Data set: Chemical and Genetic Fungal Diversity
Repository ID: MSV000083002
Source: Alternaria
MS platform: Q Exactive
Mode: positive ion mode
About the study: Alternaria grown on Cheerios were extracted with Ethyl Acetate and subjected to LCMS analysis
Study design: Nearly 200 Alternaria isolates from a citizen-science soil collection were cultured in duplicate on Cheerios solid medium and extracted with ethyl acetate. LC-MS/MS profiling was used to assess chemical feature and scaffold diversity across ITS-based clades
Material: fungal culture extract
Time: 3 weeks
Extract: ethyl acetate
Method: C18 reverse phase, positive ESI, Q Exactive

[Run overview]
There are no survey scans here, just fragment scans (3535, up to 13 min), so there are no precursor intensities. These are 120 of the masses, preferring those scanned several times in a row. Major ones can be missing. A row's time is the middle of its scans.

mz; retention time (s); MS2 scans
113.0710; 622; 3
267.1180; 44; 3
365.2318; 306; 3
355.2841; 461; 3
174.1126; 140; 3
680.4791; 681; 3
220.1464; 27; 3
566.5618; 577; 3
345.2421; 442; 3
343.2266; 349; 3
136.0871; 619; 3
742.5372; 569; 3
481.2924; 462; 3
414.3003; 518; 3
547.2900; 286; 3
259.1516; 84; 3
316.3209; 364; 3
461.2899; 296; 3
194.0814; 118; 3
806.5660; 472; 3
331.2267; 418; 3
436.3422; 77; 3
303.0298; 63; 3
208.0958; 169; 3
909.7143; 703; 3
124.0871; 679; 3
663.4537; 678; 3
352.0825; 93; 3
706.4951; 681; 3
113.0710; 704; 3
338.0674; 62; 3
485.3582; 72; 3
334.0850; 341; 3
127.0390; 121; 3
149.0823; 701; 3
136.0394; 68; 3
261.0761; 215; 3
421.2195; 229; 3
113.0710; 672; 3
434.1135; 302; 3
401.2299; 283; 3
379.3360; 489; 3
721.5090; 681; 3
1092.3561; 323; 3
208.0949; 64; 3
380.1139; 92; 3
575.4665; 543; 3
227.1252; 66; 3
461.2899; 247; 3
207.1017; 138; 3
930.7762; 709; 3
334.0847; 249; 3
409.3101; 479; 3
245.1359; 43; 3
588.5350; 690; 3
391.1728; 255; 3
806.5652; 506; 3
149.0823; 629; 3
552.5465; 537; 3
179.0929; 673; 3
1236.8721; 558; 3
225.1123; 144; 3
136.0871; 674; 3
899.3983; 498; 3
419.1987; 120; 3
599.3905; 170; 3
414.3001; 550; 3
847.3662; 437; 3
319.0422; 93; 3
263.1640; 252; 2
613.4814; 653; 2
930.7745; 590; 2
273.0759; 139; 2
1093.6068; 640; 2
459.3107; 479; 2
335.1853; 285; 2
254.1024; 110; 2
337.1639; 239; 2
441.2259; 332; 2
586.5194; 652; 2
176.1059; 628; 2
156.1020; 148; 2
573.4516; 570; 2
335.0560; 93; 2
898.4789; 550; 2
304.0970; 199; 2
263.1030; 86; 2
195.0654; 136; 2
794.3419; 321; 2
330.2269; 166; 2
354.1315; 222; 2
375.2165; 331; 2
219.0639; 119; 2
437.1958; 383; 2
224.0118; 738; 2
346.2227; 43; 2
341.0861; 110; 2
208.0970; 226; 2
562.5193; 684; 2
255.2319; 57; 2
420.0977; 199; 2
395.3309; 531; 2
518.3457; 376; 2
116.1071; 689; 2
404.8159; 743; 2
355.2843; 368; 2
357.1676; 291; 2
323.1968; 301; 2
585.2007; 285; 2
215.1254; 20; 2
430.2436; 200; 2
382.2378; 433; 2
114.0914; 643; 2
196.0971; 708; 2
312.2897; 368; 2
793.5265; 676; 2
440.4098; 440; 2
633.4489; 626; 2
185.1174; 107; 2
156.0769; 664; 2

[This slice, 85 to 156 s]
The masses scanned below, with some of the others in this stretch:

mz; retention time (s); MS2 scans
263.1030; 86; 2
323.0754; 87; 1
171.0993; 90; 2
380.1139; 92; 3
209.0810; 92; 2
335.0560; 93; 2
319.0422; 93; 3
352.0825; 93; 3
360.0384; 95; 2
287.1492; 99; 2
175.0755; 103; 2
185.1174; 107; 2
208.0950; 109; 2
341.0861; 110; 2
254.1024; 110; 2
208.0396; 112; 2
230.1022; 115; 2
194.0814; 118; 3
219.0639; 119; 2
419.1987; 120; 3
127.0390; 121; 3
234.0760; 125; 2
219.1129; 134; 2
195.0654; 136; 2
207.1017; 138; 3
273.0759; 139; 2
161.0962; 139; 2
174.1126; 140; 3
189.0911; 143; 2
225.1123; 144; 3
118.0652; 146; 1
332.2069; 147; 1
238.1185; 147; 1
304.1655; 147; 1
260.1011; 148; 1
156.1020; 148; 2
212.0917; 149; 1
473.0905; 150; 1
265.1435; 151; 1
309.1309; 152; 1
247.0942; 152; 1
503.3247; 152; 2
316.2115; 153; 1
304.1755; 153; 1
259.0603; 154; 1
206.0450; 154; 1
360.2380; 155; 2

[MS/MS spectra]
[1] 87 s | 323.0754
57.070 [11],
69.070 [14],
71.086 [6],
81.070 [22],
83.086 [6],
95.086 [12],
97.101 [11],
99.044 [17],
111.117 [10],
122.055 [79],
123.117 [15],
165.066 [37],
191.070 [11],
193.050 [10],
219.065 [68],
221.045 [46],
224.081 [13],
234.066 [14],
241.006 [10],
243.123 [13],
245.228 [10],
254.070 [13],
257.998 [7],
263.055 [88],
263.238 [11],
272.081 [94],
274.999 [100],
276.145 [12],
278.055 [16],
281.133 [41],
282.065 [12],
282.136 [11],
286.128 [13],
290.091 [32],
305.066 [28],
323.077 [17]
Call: Best ion formula, uncertain: C15H15O8+. This scan alone may not settle the call. Much of the strong signal is not assigned to this ion.

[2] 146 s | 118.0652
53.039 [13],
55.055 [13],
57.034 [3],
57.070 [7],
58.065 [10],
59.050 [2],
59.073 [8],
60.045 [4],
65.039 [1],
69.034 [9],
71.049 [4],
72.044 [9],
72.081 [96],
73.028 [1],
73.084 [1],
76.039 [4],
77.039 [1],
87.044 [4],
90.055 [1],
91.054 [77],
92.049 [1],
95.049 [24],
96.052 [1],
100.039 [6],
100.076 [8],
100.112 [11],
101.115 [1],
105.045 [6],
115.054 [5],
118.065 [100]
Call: Best ion formula, uncertain: C8H8N+.

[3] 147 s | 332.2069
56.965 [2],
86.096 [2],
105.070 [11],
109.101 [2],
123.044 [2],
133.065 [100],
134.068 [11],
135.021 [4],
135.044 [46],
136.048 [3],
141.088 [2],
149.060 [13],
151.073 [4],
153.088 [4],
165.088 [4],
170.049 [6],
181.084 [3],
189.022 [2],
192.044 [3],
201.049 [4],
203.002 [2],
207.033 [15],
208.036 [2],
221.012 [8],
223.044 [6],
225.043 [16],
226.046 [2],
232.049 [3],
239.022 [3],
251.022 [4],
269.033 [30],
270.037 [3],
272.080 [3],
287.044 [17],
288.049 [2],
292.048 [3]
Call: C16H30NO6+; most likely C16H26O6 as [M+NH4]+. No structure assigned. This scan alone may not settle the call.

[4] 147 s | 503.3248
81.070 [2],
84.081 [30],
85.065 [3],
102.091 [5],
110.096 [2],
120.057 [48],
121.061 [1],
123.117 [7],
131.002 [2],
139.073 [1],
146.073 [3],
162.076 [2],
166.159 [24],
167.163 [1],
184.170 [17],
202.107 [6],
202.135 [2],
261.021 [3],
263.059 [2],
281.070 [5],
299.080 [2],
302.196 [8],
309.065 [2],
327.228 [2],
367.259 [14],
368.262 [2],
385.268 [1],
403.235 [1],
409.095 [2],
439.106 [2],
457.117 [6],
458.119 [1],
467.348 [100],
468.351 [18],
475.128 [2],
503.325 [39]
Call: Precursor loses HCl to 467.348. Low-mass fragments fit 166.159 C11H20N+, 123.117 C9H15+, 102.091 C5H12NO+, 84.081 C5H10N+.

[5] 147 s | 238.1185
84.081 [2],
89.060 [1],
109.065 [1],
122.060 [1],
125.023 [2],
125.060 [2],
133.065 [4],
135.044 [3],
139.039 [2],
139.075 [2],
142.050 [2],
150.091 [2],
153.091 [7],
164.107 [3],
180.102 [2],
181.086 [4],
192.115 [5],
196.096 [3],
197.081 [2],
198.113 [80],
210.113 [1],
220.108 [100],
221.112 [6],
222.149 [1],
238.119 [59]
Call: Best ion formula, uncertain: C11H16N3O3+. This scan alone may not settle the call.

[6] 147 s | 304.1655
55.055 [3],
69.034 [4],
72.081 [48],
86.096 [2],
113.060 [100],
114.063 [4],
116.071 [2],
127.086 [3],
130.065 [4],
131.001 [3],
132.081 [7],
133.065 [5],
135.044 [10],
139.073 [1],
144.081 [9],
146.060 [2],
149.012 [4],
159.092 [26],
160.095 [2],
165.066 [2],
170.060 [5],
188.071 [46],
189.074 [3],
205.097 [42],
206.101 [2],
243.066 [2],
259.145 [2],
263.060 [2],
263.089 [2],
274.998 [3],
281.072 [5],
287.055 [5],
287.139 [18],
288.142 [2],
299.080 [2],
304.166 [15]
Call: Assigned product ions: 205.097 C11H13N2O2+, 188.071 C11H10NO2+, 113.060 C6H9O2+, 72.081 C4H10N+. [M+H]+ of C16H21N3O3; probably Val-trp, CC(C)C(N)C(=O)NC(Cc1c[nH]c2ccccc12)C(=O)O or a near isomer. Likely class: Carboxylic acids and derivatives.

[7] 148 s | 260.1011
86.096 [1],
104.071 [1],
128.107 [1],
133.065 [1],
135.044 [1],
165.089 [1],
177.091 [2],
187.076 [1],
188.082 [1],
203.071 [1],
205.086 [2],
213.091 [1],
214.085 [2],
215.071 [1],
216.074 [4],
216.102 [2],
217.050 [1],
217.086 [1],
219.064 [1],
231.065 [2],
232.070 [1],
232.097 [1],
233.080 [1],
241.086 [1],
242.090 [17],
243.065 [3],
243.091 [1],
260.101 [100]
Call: Ranked ion formulas (unconfirmed): C11H15N3NaO3+, score 0.09. Precursor loses H2O to 242.090.

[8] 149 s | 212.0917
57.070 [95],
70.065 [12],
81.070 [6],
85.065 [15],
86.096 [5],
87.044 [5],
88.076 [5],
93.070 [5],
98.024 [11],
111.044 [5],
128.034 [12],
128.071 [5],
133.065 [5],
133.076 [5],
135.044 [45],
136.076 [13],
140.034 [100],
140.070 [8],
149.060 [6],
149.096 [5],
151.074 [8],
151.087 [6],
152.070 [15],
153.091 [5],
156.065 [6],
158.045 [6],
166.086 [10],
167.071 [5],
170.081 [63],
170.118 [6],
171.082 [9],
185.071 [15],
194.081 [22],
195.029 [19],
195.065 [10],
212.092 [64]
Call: Ion formula C10H14NO4+; adduct and structure open. This scan alone may not settle the call.

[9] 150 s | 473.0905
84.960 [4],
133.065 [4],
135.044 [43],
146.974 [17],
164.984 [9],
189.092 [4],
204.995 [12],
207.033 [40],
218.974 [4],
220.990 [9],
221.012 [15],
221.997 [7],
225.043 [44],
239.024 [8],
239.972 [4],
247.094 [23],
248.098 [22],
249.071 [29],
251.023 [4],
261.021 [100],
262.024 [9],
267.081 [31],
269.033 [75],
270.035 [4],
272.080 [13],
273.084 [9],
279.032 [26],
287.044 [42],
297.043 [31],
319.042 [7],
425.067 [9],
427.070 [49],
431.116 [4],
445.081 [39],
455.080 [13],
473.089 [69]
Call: Likely calcium adduct ion: CaC17H25N2O9S+.

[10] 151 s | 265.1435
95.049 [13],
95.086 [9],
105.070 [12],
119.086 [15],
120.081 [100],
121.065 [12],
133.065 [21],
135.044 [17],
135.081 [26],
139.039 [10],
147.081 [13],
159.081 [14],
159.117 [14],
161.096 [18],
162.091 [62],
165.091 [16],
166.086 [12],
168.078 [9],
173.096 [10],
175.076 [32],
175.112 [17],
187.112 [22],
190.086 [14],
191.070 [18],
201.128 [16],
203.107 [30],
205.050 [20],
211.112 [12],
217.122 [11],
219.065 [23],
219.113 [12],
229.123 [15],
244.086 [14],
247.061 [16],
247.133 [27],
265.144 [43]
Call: Precursor loses H2O to 247.133, 2 H2O to 229.123, CH2O2 + H2O to 201.128, C6H10O4 to 119.086. Low-mass fragments fit 159.117 C12H15+, 135.081 C9H11O+, 120.081 C8H10N+, 119.086 C9H11+, 95.049 C6H7O+.

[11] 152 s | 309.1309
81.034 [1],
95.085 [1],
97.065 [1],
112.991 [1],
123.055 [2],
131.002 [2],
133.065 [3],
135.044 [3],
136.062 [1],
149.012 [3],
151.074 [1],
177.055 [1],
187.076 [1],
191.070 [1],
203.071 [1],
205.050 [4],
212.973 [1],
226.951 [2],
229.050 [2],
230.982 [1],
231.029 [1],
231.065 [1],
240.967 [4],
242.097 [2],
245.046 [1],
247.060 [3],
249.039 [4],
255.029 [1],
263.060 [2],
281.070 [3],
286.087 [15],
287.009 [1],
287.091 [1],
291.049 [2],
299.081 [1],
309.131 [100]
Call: Ion formula C14H22NaO6+; adduct and structure open. This scan alone may not settle the call.

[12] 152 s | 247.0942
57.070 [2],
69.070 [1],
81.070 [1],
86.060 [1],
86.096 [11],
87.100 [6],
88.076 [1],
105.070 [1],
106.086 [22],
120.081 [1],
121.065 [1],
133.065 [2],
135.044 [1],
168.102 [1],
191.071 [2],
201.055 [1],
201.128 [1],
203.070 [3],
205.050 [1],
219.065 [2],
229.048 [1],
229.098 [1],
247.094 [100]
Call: Low-mass fragments fit 106.086 C4H12NO2+, 88.076 C4H10NO+, 86.096 C5H12N+, 57.070 C4H9+.

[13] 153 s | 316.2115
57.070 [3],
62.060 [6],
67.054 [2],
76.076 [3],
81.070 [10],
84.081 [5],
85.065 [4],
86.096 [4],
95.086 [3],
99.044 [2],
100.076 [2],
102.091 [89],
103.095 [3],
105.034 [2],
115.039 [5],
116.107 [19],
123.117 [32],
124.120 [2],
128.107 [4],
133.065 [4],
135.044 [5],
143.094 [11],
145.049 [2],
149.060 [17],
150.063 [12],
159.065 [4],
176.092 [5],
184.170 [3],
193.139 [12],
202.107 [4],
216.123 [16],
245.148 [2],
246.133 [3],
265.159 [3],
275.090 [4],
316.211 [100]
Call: Tentatively COC(=O)CCC(=O)OCCN1C(C)(C)CC(O)CC1(C)C or a related isomer (C16H29NO5, [M+H]+).
Chance of each structure for C16H29NO5 [M+H]+:
- COC(=O)CCC(=O)OCCN1C(C)(C)CC(O)CC1(C)C (0.20)
- C=C(CC(=O)OC)OOCCN1C(C)(C)CC(O)CC1(C)C (0.06)
- COC(=O)CCC(=O)OCCN1C(C)(C)CCC(O)C1(C)C (0.05)
- COC(=O)CCC(=O)OC1CC(C)(C)N(CCO)C(C)(C)C1 (in silico) (0.03)
- other (0.66)

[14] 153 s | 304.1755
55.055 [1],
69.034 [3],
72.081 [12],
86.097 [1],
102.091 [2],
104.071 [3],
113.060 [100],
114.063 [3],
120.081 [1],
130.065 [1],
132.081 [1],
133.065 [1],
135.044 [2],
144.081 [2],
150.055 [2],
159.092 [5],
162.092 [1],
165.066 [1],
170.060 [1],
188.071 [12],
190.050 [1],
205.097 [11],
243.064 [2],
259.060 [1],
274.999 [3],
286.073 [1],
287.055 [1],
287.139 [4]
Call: Likely C=C(C)C(=O)OCCOCCOCCOC(=O)C(=C)C (C14H22O6, [M+NH4]+).
Chance of each structure for C14H22O6 [M+NH4]+:
- C=C(C)C(=O)OCCOCCOCCOC(=O)C(=C)C (0.71)
- other (0.29)

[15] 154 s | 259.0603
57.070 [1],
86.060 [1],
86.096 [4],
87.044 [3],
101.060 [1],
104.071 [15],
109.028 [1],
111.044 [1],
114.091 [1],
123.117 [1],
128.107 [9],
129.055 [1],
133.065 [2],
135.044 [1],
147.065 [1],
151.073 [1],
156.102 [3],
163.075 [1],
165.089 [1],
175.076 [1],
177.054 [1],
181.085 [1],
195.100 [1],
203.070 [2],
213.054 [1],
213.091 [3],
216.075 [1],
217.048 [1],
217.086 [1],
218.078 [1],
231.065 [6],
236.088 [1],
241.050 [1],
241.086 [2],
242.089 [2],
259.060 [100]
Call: Precursor loses CO to 231.065. Low-mass fragments fit 109.028 C6H5O2+, 104.071 C4H10NO2+, 87.044 C4H7O2+, 86.060 C4H8NO+.

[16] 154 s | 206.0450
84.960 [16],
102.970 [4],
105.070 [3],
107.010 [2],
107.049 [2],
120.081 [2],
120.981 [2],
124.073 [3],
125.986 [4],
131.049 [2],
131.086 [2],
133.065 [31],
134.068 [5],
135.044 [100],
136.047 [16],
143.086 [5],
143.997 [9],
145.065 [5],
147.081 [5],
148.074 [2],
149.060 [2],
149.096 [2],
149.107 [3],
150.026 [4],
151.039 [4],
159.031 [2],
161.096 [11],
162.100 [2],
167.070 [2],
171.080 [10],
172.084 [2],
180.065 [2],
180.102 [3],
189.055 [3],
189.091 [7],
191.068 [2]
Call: Best ion formula, uncertain: C10H8NO4+. This scan alone may not settle the call.

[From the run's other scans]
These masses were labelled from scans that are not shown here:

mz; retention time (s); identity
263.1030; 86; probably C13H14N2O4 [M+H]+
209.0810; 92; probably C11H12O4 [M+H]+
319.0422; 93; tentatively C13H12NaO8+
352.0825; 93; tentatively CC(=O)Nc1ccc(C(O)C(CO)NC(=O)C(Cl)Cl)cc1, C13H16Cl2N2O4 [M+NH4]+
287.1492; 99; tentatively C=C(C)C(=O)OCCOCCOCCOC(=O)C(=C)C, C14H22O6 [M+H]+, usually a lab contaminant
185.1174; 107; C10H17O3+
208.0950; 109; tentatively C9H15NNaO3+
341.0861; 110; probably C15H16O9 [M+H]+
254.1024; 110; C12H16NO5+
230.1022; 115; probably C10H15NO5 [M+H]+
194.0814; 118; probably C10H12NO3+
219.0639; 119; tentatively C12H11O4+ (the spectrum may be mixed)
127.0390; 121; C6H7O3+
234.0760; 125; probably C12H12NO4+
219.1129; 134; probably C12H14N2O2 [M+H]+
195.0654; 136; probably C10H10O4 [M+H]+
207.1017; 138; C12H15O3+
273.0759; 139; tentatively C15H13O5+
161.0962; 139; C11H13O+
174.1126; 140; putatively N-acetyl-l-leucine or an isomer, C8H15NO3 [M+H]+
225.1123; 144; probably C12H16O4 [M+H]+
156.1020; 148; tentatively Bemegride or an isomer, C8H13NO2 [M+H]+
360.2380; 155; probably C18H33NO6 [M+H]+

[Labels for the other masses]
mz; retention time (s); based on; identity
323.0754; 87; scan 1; tentatively C15H15O8+ (the spectrum may be mixed)
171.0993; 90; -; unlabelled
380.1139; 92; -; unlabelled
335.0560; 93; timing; probably [M+H]+ of the molecule that gives 352.0825 (tentatively CC(=O)Nc1ccc(C(O)C(CO)NC(=O)C(Cl)Cl)cc1)
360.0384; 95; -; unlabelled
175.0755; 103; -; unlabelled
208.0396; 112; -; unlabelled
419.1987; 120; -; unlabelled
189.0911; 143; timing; probably [M+H-2H2O]+ of the molecule that gives 225.1123 (C12H16O4)
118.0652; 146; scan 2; tentatively C8H8N+
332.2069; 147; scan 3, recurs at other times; probably C16H26O6 [M+NH4]+ (perhaps background, or a peak's tail)
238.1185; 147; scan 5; tentatively C11H16N3O3+
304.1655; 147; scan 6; likely Val-trp or an isomer, C16H21N3O3 [M+H]+
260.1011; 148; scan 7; unlabelled
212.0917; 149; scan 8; probably C10H14NO4+
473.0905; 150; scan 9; probably a calcium adduct ion
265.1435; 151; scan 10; unlabelled
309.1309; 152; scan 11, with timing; probably [M+Na]+ of the molecule that gives 304.1755 (likely C=C(C)C(=O)OCCOCCOCCOC(=O)C(=C)C), usually a lab contaminant
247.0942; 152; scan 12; unlabelled
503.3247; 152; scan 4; unlabelled
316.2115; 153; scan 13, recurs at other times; tentatively COC(=O)CCC(=O)OCCN1C(C)(C)CC(O)CC1(C)C or an isomer, C16H29NO5 [M+H]+, usually a lab contaminant (perhaps background, or a peak's tail)
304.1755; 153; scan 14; likely C=C(C)C(=O)OCCOCCOCCOC(=O)C(=C)C, C14H22O6 [M+NH4]+, usually a lab contaminant
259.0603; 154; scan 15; unlabelled
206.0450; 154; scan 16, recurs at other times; tentatively C10H8NO4+ (perhaps background, or a peak's tail)

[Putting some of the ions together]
- At 93 s, 2 masses probably come from one molecule, tentatively CC(=O)Nc1ccc(C(O)C(CO)NC(=O)C(Cl)Cl)cc1 (C13H16Cl2N2O4): 352.0825 [M+NH4]+ and 335.0560 [M+H]+.
- At 144 s, 2 masses probably come from one molecule, C12H16O4: 225.1123 [M+H]+ and 189.0911 [M+H-2H2O]+.
- At 153 s, 2 masses probably come from one molecule, likely C=C(C)C(=O)OCCOCCOCCOC(=O)C(=C)C (C14H22O6), usually a lab contaminant: 304.1755 [M+NH4]+ and 309.1309 [M+Na]+.